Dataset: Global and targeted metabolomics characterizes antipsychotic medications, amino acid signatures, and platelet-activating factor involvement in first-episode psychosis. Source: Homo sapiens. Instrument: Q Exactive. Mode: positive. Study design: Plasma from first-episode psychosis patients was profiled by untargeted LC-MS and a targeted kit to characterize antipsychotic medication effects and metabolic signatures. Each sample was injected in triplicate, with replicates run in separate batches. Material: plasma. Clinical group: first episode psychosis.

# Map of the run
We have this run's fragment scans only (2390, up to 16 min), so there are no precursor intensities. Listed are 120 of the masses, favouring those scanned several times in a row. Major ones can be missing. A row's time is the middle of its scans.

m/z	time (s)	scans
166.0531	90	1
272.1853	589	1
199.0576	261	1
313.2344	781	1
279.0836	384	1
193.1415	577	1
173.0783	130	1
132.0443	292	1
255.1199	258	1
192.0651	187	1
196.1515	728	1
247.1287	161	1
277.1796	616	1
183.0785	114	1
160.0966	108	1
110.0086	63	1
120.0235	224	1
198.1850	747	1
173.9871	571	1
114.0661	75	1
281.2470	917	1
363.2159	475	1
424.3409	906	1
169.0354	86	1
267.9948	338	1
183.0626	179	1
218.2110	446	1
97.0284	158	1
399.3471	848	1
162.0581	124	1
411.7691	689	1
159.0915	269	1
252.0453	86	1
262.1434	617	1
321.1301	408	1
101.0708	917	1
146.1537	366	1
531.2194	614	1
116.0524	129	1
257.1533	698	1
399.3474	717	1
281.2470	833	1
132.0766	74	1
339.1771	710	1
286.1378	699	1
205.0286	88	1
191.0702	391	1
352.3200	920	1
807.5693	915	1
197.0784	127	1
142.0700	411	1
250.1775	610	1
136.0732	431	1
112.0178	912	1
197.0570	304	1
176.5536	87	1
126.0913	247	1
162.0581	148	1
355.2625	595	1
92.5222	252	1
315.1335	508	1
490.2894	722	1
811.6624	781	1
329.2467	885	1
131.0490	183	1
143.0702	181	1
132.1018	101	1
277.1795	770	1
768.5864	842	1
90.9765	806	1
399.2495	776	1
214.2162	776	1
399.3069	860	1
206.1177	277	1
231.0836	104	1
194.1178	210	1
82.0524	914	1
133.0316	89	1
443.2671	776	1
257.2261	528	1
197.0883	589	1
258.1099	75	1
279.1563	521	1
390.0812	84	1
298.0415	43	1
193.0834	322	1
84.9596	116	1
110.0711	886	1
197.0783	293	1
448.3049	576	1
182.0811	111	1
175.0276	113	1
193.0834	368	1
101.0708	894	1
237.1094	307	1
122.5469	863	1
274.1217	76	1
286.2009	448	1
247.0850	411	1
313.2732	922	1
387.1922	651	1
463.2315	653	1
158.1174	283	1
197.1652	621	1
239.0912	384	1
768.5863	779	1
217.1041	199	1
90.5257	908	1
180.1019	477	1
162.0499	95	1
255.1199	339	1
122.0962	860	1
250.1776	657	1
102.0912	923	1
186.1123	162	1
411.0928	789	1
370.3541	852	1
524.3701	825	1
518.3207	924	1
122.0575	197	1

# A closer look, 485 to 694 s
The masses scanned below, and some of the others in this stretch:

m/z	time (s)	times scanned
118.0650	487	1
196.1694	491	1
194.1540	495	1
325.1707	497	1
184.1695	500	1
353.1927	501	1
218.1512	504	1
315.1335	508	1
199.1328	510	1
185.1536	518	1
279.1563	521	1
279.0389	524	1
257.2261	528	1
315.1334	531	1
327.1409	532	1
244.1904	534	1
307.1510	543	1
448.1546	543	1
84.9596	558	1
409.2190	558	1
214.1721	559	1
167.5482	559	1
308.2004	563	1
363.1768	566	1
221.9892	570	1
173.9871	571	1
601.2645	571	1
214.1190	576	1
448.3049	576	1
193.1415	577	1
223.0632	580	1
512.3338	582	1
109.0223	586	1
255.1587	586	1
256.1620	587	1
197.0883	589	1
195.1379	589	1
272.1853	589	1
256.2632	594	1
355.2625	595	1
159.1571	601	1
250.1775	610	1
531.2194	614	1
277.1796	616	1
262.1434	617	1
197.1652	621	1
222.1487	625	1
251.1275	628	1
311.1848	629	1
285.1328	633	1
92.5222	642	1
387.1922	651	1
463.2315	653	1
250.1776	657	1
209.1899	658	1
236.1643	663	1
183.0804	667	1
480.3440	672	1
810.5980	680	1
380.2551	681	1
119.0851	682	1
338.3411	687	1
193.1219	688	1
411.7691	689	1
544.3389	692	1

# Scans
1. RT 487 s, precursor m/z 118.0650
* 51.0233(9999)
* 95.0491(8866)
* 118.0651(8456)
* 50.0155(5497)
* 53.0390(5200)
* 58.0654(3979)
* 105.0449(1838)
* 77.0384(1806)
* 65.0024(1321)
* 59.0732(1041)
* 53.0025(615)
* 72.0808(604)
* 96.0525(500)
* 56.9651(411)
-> Ion formula C8H8N+; adduct and structure open.
Peaks: 50.0155 = C4H2+•; 51.0233 = C4H3+; 53.0390 = C4H5+; 77.0384 = C6H5+; 118.0651 = C8H8N+ precursor

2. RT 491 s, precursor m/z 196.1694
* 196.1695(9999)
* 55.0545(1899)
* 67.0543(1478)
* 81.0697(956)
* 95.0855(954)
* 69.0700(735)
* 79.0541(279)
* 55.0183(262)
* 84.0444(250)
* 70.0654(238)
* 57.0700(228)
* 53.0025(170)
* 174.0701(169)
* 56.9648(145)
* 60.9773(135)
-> C12H22NO+; most likely C12H21NO as [M+H]+. No structure assigned.
Peaks: 53.0025 = C3HO+; 55.0183 = C3H3O+; 55.0545 = C4H7+; 57.0700 = C4H9+; 67.0543 = C5H7+; 69.0700 = C5H9+; 70.0654 = C4H8N+; 79.0541 = C6H7+; 81.0697 = C6H9+; 84.0444 = C4H6NO+; 95.0855 = C7H11+; 196.1695 = C12H22NO+ precursor
Structure candidates for C12H21NO [M+H]+, most likely first: 5-[(E)-oct-1-enyl]pyrrolidin-2-one, CCCCCCC=CC1CCC(=O)N1: 16%; something else: 84%

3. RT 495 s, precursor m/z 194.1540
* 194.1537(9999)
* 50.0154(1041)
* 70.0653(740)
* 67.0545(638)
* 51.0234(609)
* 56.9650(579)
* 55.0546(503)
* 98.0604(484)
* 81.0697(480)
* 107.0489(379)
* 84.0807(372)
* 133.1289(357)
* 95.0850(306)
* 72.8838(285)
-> Ion formula C12H20NO+; adduct and structure open.
Peaks: 50.0154 = C4H2+•; 51.0234 = C4H3+; 55.0546 = C4H7+; 67.0545 = C5H7+; 70.0653 = C4H8N+; 81.0697 = C6H9+; 84.0807 = C5H10N+; 95.0850 = C7H11+; 98.0604 = C5H8NO+; 107.0489 = C7H7O+; 194.1537 = C12H20NO+ precursor

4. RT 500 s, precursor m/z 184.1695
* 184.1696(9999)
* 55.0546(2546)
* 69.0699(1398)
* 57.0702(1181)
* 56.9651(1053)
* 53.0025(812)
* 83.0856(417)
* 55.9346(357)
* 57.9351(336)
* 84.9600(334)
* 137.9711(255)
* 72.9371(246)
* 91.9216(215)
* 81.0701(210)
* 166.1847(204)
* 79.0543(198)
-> Ion formula C11H22NO+; adduct and structure open.
Peaks: 53.0025 = C3HO+; 55.0546 = C4H7+; 57.0702 = C4H9+; 69.0699 = C5H9+; 79.0543 = C6H7+; 81.0701 = C6H9+; 83.0856 = C6H11+; 184.1696 = C11H22NO+ precursor

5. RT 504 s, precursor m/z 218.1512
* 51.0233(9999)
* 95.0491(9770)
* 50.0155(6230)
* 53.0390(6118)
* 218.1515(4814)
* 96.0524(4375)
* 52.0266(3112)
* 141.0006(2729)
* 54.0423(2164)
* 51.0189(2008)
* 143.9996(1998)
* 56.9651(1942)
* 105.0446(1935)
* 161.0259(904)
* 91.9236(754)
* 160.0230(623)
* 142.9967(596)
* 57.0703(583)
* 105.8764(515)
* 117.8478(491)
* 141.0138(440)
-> Ion formula C12H21NNaO+; adduct and structure open. Another ion of the same compound would help confirm this.
Peaks: 50.0155 = C4H2+•; 51.0233 = C4H3+; 53.0390 = C4H5+; 57.0703 = C4H9+; 95.0491 = C6H7O+; 218.1515 = C12H21NNaO+ precursor

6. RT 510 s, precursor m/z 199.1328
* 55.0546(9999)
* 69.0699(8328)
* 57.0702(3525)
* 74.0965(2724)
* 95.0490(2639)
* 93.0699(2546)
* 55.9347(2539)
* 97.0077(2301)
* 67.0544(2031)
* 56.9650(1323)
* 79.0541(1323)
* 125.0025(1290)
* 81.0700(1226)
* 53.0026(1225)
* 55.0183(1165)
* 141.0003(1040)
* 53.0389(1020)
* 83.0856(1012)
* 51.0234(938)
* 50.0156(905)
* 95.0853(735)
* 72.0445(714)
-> Ion formula C11H19O3+; adduct and structure open.
Peaks: 51.0234 = C4H3+; 53.0026 = C3HO+; 53.0389 = C4H5+; 55.0183 = C3H3O+; 55.0546 = C4H7+; 57.0702 = C4H9+; 67.0544 = C5H7+; 69.0699 = C5H9+; 79.0541 = C6H7+; 81.0700 = C6H9+; 83.0856 = C6H11+; 93.0699 = C7H9+; 95.0490 = C6H7O+; 95.0853 = C7H11+

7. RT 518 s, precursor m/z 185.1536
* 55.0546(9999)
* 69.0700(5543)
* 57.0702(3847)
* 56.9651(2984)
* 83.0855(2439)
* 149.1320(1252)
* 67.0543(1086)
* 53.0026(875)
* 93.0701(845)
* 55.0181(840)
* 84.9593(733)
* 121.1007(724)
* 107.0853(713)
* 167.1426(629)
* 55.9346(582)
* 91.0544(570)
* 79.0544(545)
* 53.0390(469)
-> Ion formula C11H21O2+; adduct and structure open. Class: Lactones.
Peaks: 53.0026 = C3HO+; 53.0390 = C4H5+; 55.0181 = C3H3O+; 55.0546 = C4H7+; 57.0702 = C4H9+; 67.0543 = C5H7+; 69.0700 = C5H9+; 79.0544 = C6H7+; 83.0855 = C6H11+; 91.0544 = C7H7+; 93.0701 = C7H9+; 107.0853 = C8H11+; 121.1007 = C9H13+; 149.1320 = C11H17+; 167.1426 = C11H19O+

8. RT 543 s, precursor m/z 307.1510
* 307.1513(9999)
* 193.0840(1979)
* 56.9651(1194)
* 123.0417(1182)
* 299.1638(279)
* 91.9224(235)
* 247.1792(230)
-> C15H24NaO5+; most likely C15H24O5 as [M+Na]+. No structure assigned.
Peaks: 123.0417 = C5H8NaO2+; 193.0840 = C9H14NaO3+; 307.1513 = C15H24NaO5+ precursor

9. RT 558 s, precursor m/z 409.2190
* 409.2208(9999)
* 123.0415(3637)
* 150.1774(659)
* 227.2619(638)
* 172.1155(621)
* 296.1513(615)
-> Ion formula probably C20H34NaO7+.
Peaks: 123.0415 = C5H8NaO2+; 409.2208 = C20H34NaO7+ precursor

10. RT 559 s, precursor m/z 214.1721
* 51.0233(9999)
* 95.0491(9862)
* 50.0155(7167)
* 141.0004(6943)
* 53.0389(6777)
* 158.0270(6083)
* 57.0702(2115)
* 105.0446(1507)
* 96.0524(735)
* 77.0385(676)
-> Unknown.

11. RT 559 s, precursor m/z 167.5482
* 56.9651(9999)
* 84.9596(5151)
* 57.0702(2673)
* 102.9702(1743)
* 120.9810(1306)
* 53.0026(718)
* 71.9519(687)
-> Likely inorganic or metal-containing ion.

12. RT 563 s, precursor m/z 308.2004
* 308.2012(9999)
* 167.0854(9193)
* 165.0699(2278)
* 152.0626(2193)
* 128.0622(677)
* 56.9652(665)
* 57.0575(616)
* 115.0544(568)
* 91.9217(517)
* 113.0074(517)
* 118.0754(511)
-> Ion formula C21H26NO+; adduct and structure open. Class: Benzene and substituted derivatives.
Peaks: 115.0544 = C9H7+; 152.0626 = C12H8+•; 165.0699 = C13H9+; 167.0854 = C13H11+; 308.2012 = C21H26NO+ precursor

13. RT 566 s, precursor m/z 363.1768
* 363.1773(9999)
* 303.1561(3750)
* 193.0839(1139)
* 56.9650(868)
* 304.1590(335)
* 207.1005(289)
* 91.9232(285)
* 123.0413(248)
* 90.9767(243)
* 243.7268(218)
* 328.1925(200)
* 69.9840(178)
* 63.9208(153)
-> Ion formula C18H28NaO6+; adduct and structure open.
Peaks: 123.0413 = C5H8NaO2+; 193.0839 = C9H14NaO3+; 207.1005 = C12H15O3+; 303.1561 = C16H24NaO4+; 363.1773 = C18H28NaO6+ precursor

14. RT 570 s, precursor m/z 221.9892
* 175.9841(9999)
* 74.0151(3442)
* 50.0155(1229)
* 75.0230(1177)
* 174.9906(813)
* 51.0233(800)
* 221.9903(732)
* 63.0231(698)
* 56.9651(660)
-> Ion formula probably C8H8Cl2NO2+. What was isolated is the M+2 isotope of that ion.

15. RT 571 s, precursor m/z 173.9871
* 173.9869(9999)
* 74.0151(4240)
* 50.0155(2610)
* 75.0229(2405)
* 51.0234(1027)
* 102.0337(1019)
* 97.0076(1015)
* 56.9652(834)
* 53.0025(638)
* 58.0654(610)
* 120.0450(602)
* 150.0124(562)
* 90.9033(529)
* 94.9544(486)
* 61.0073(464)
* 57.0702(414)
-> Ion formula C7H6Cl2N+; adduct and structure open. Possibly formed in the source.
Peaks: 50.0155 = C4H2+•; 51.0234 = C4H3+; 173.9869 = C7H6Cl2N+ precursor

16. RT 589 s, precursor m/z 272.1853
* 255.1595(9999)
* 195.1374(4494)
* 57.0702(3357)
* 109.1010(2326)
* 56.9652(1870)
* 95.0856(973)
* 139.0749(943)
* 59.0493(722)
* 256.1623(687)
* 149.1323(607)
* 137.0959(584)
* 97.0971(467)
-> Ion formula C14H26NO4+; adduct and structure open.
Peaks: 57.0702 = C4H9+; 59.0493 = C3H7O+; 95.0856 = C7H11+; 109.1010 = C8H13+; 137.0959 = C9H13O+; 139.0749 = C8H11O2+; 149.1323 = C11H17+; 195.1374 = C12H19O2+; 255.1595 = C14H23O4+

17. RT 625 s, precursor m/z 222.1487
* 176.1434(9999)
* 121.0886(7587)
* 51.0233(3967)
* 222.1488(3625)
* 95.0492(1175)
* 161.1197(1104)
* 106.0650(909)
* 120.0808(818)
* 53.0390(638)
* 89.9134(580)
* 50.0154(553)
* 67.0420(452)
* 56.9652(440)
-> Ion formula C13H20NO2+; adduct and structure open. Class: Carboxylic acids and derivatives.
Peaks: 51.0233 = C4H3+; 53.0390 = C4H5+; 95.0492 = C6H7O+; 106.0650 = C7H8N+; 120.0808 = C8H10N+; 121.0886 = C8H11N+•; 161.1197 = C11H15N+•; 176.1434 = C12H18N+; 222.1488 = C13H20NO2+ precursor

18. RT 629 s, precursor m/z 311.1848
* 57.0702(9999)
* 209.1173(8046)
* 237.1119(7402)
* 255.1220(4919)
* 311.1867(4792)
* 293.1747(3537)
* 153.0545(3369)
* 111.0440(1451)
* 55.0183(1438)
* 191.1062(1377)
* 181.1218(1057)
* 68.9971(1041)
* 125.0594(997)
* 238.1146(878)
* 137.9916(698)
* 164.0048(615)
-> Ion formula C17H27O5+; adduct and structure open.
Peaks: 55.0183 = C3H3O+; 57.0702 = C4H9+; 68.9971 = C3HO2+; 111.0440 = C6H7O2+; 125.0594 = C7H9O2+; 153.0545 = C8H9O3+; 181.1218 = C11H17O2+; 191.1062 = C12H15O2+; 209.1173 = C12H17O3+; 237.1119 = C13H17O4+; 255.1220 = C13H19O5+; 293.1747 = C17H25O4+; 311.1867 = C17H27O5+ precursor

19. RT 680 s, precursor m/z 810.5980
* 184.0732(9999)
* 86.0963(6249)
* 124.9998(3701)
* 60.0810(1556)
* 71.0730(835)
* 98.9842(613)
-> [M+H]+ of PC 38:4, C46H84NO8P (rule-based lipid annotation). Sum composition; the individual chains are not resolved.
Peaks: 60.0810 = C3H10N+; 86.0963 = C5H12N+; 98.9842 = H4O4P+; 124.9998 = C2H6O4P+; 184.0732 = C5H15NO4P+

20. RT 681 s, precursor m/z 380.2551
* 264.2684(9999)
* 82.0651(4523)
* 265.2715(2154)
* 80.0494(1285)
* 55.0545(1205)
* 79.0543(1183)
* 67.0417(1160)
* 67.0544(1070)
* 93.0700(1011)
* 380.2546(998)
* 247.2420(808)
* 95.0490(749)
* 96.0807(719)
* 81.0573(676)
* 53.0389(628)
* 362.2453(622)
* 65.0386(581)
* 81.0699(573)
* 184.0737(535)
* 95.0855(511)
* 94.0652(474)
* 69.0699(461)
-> Level 3: C18H38NO5P | [M+H]+ | SPBP 18:1;O2 or isomer. Only the carbons, unsaturation and extra oxygens of the chain are known.
Peaks: 67.0544 = C5H7+; 69.0699 = C5H9+; 79.0543 = C6H7+; 81.0699 = C6H9+; 82.0651 = C5H8N+; 93.0700 = C7H9+; 95.0855 = C7H11+; 96.0807 = C6H10N+; 362.2453 = C18H37NO4P+; 380.2546 = C18H39NO5P+ precursor

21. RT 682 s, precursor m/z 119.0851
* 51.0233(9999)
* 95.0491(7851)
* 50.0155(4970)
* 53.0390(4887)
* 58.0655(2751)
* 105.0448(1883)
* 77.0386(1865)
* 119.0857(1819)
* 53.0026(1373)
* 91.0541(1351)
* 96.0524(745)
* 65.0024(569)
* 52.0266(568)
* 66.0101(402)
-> Ion formula C9H11+; adduct and structure open.
Peaks: 50.0155 = C4H2+•; 51.0233 = C4H3+; 53.0390 = C4H5+; 77.0386 = C6H5+; 91.0541 = C7H7+; 119.0857 = C9H11+ precursor

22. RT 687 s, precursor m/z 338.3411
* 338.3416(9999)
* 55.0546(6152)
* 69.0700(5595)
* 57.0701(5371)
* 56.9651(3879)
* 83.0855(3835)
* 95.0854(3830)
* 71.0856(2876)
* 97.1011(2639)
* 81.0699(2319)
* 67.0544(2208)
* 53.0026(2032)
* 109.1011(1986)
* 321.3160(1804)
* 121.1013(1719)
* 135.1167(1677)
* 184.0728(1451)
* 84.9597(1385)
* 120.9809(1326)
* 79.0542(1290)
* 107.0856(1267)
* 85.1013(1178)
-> Level 3: C22H43NO | [M+H]+ | FA 22:1 amide or isomer.
Peaks: 55.0546 = C4H7+; 57.0701 = C4H9+; 67.0544 = C5H7+; 69.0700 = C5H9+; 71.0856 = C5H11+; 81.0699 = C6H9+; 83.0855 = C6H11+; 85.1013 = C6H13+; 95.0854 = C7H11+; 97.1011 = C7H13+; 107.0856 = C8H11+; 109.1011 = C8H13+; 121.1013 = C9H13+; 135.1167 = C10H15+; 338.3416 = C22H44NO+ precursor

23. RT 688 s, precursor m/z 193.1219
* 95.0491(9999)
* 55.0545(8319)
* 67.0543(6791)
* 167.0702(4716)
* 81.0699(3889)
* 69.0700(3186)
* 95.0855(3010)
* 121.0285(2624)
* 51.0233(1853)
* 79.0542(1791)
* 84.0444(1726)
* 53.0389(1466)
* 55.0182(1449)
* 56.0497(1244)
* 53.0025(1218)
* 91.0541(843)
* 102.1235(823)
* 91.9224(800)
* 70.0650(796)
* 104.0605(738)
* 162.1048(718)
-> Ion formula C12H17O2+; adduct and structure open.
Peaks: 51.0233 = C4H3+; 53.0025 = C3HO+; 53.0389 = C4H5+; 55.0182 = C3H3O+; 55.0545 = C4H7+; 67.0543 = C5H7+; 69.0700 = C5H9+; 79.0542 = C6H7+; 81.0699 = C6H9+; 91.0541 = C7H7+; 95.0491 = C6H7O+; 95.0855 = C7H11+; 121.0285 = C7H5O2+

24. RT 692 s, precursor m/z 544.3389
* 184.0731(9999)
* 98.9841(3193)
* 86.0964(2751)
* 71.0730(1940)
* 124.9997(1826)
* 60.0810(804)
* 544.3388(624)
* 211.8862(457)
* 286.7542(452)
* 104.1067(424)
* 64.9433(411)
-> LPC 20:4, C28H50NO7P, [M+H]+; lysophosphatidylcholine by its class-specific fragments.
Peaks: 60.0810 = C3H10N+; 86.0964 = C5H12N+; 98.9841 = H4O4P+; 104.1067 = C5H14NO+; 124.9997 = C2H6O4P+; 184.0731 = C5H15NO4P+; 544.3388 = C28H51NO7P+ precursor

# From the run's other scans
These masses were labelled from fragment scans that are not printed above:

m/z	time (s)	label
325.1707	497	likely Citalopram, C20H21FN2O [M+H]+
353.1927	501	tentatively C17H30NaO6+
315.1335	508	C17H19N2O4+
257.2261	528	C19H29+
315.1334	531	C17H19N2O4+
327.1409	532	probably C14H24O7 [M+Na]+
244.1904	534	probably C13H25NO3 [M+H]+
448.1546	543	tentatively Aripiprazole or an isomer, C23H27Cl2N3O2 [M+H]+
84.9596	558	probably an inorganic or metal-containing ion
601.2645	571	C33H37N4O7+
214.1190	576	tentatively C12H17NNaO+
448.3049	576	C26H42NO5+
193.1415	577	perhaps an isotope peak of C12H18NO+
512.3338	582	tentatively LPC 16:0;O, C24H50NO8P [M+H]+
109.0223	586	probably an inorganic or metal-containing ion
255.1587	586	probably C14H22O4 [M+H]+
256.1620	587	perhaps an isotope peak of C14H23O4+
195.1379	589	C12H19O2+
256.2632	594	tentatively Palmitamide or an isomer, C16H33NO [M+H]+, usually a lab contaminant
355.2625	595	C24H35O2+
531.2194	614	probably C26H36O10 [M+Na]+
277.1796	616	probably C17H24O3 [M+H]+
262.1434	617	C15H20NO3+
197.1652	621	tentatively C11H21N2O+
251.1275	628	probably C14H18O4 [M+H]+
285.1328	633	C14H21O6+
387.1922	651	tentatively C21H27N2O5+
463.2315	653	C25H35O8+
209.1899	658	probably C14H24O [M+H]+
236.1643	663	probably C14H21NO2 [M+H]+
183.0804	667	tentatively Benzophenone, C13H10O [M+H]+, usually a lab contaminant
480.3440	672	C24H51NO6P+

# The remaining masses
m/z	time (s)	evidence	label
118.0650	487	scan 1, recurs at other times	C8H8N+ (perhaps background, or a peak's tail)
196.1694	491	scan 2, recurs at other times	probably C12H21NO [M+H]+ (perhaps background, or a peak's tail)
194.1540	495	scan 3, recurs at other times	C12H20NO+ (perhaps background, or a peak's tail)
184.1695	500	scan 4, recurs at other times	C11H22NO+ (perhaps background, or a peak's tail)
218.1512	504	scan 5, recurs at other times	probably C12H21NNaO+ (perhaps background, or a peak's tail)
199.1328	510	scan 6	C11H19O3+
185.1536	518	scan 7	C11H21O2+
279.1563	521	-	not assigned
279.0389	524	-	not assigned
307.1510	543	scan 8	probably C15H24O5 [M+Na]+
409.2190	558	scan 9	tentatively C20H34NaO7+
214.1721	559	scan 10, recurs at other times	not assigned (perhaps background, or a peak's tail)
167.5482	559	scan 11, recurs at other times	probably an inorganic or metal-containing ion (perhaps background, or a peak's tail)
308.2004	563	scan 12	C21H26NO+
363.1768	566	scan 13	C18H28NaO6+
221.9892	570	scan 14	perhaps an isotope peak of C8H8Cl2NO2+
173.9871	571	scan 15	probably C7H6Cl2N+
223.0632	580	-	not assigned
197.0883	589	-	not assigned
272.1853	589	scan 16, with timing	probably [M+NH4]+ of the molecule that gives 255.1587 (C14H22O4)
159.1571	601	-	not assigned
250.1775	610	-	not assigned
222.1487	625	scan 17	C13H20NO2+
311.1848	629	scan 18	C17H27O5+
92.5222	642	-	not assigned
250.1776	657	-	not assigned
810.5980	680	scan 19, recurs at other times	PC 38:4, C46H84NO8P [M+H]+ (perhaps background, or a peak's tail)
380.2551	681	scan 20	tentatively SPBP 18:1;O2 or an isomer, C18H38NO5P [M+H]+
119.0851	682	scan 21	C9H11+
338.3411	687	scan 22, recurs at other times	tentatively FA 22:1 amide or an isomer, C22H43NO [M+H]+, usually a lab contaminant (perhaps background, or a peak's tail)
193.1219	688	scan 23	C12H17O2+
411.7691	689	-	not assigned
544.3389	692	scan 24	LPC 20:4, C28H50NO7P [M+H]+

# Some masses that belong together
- At 586 s, 2 masses probably come from one molecule, C14H22O4: 255.1587 [M+H]+ and 272.1853 [M+NH4]+.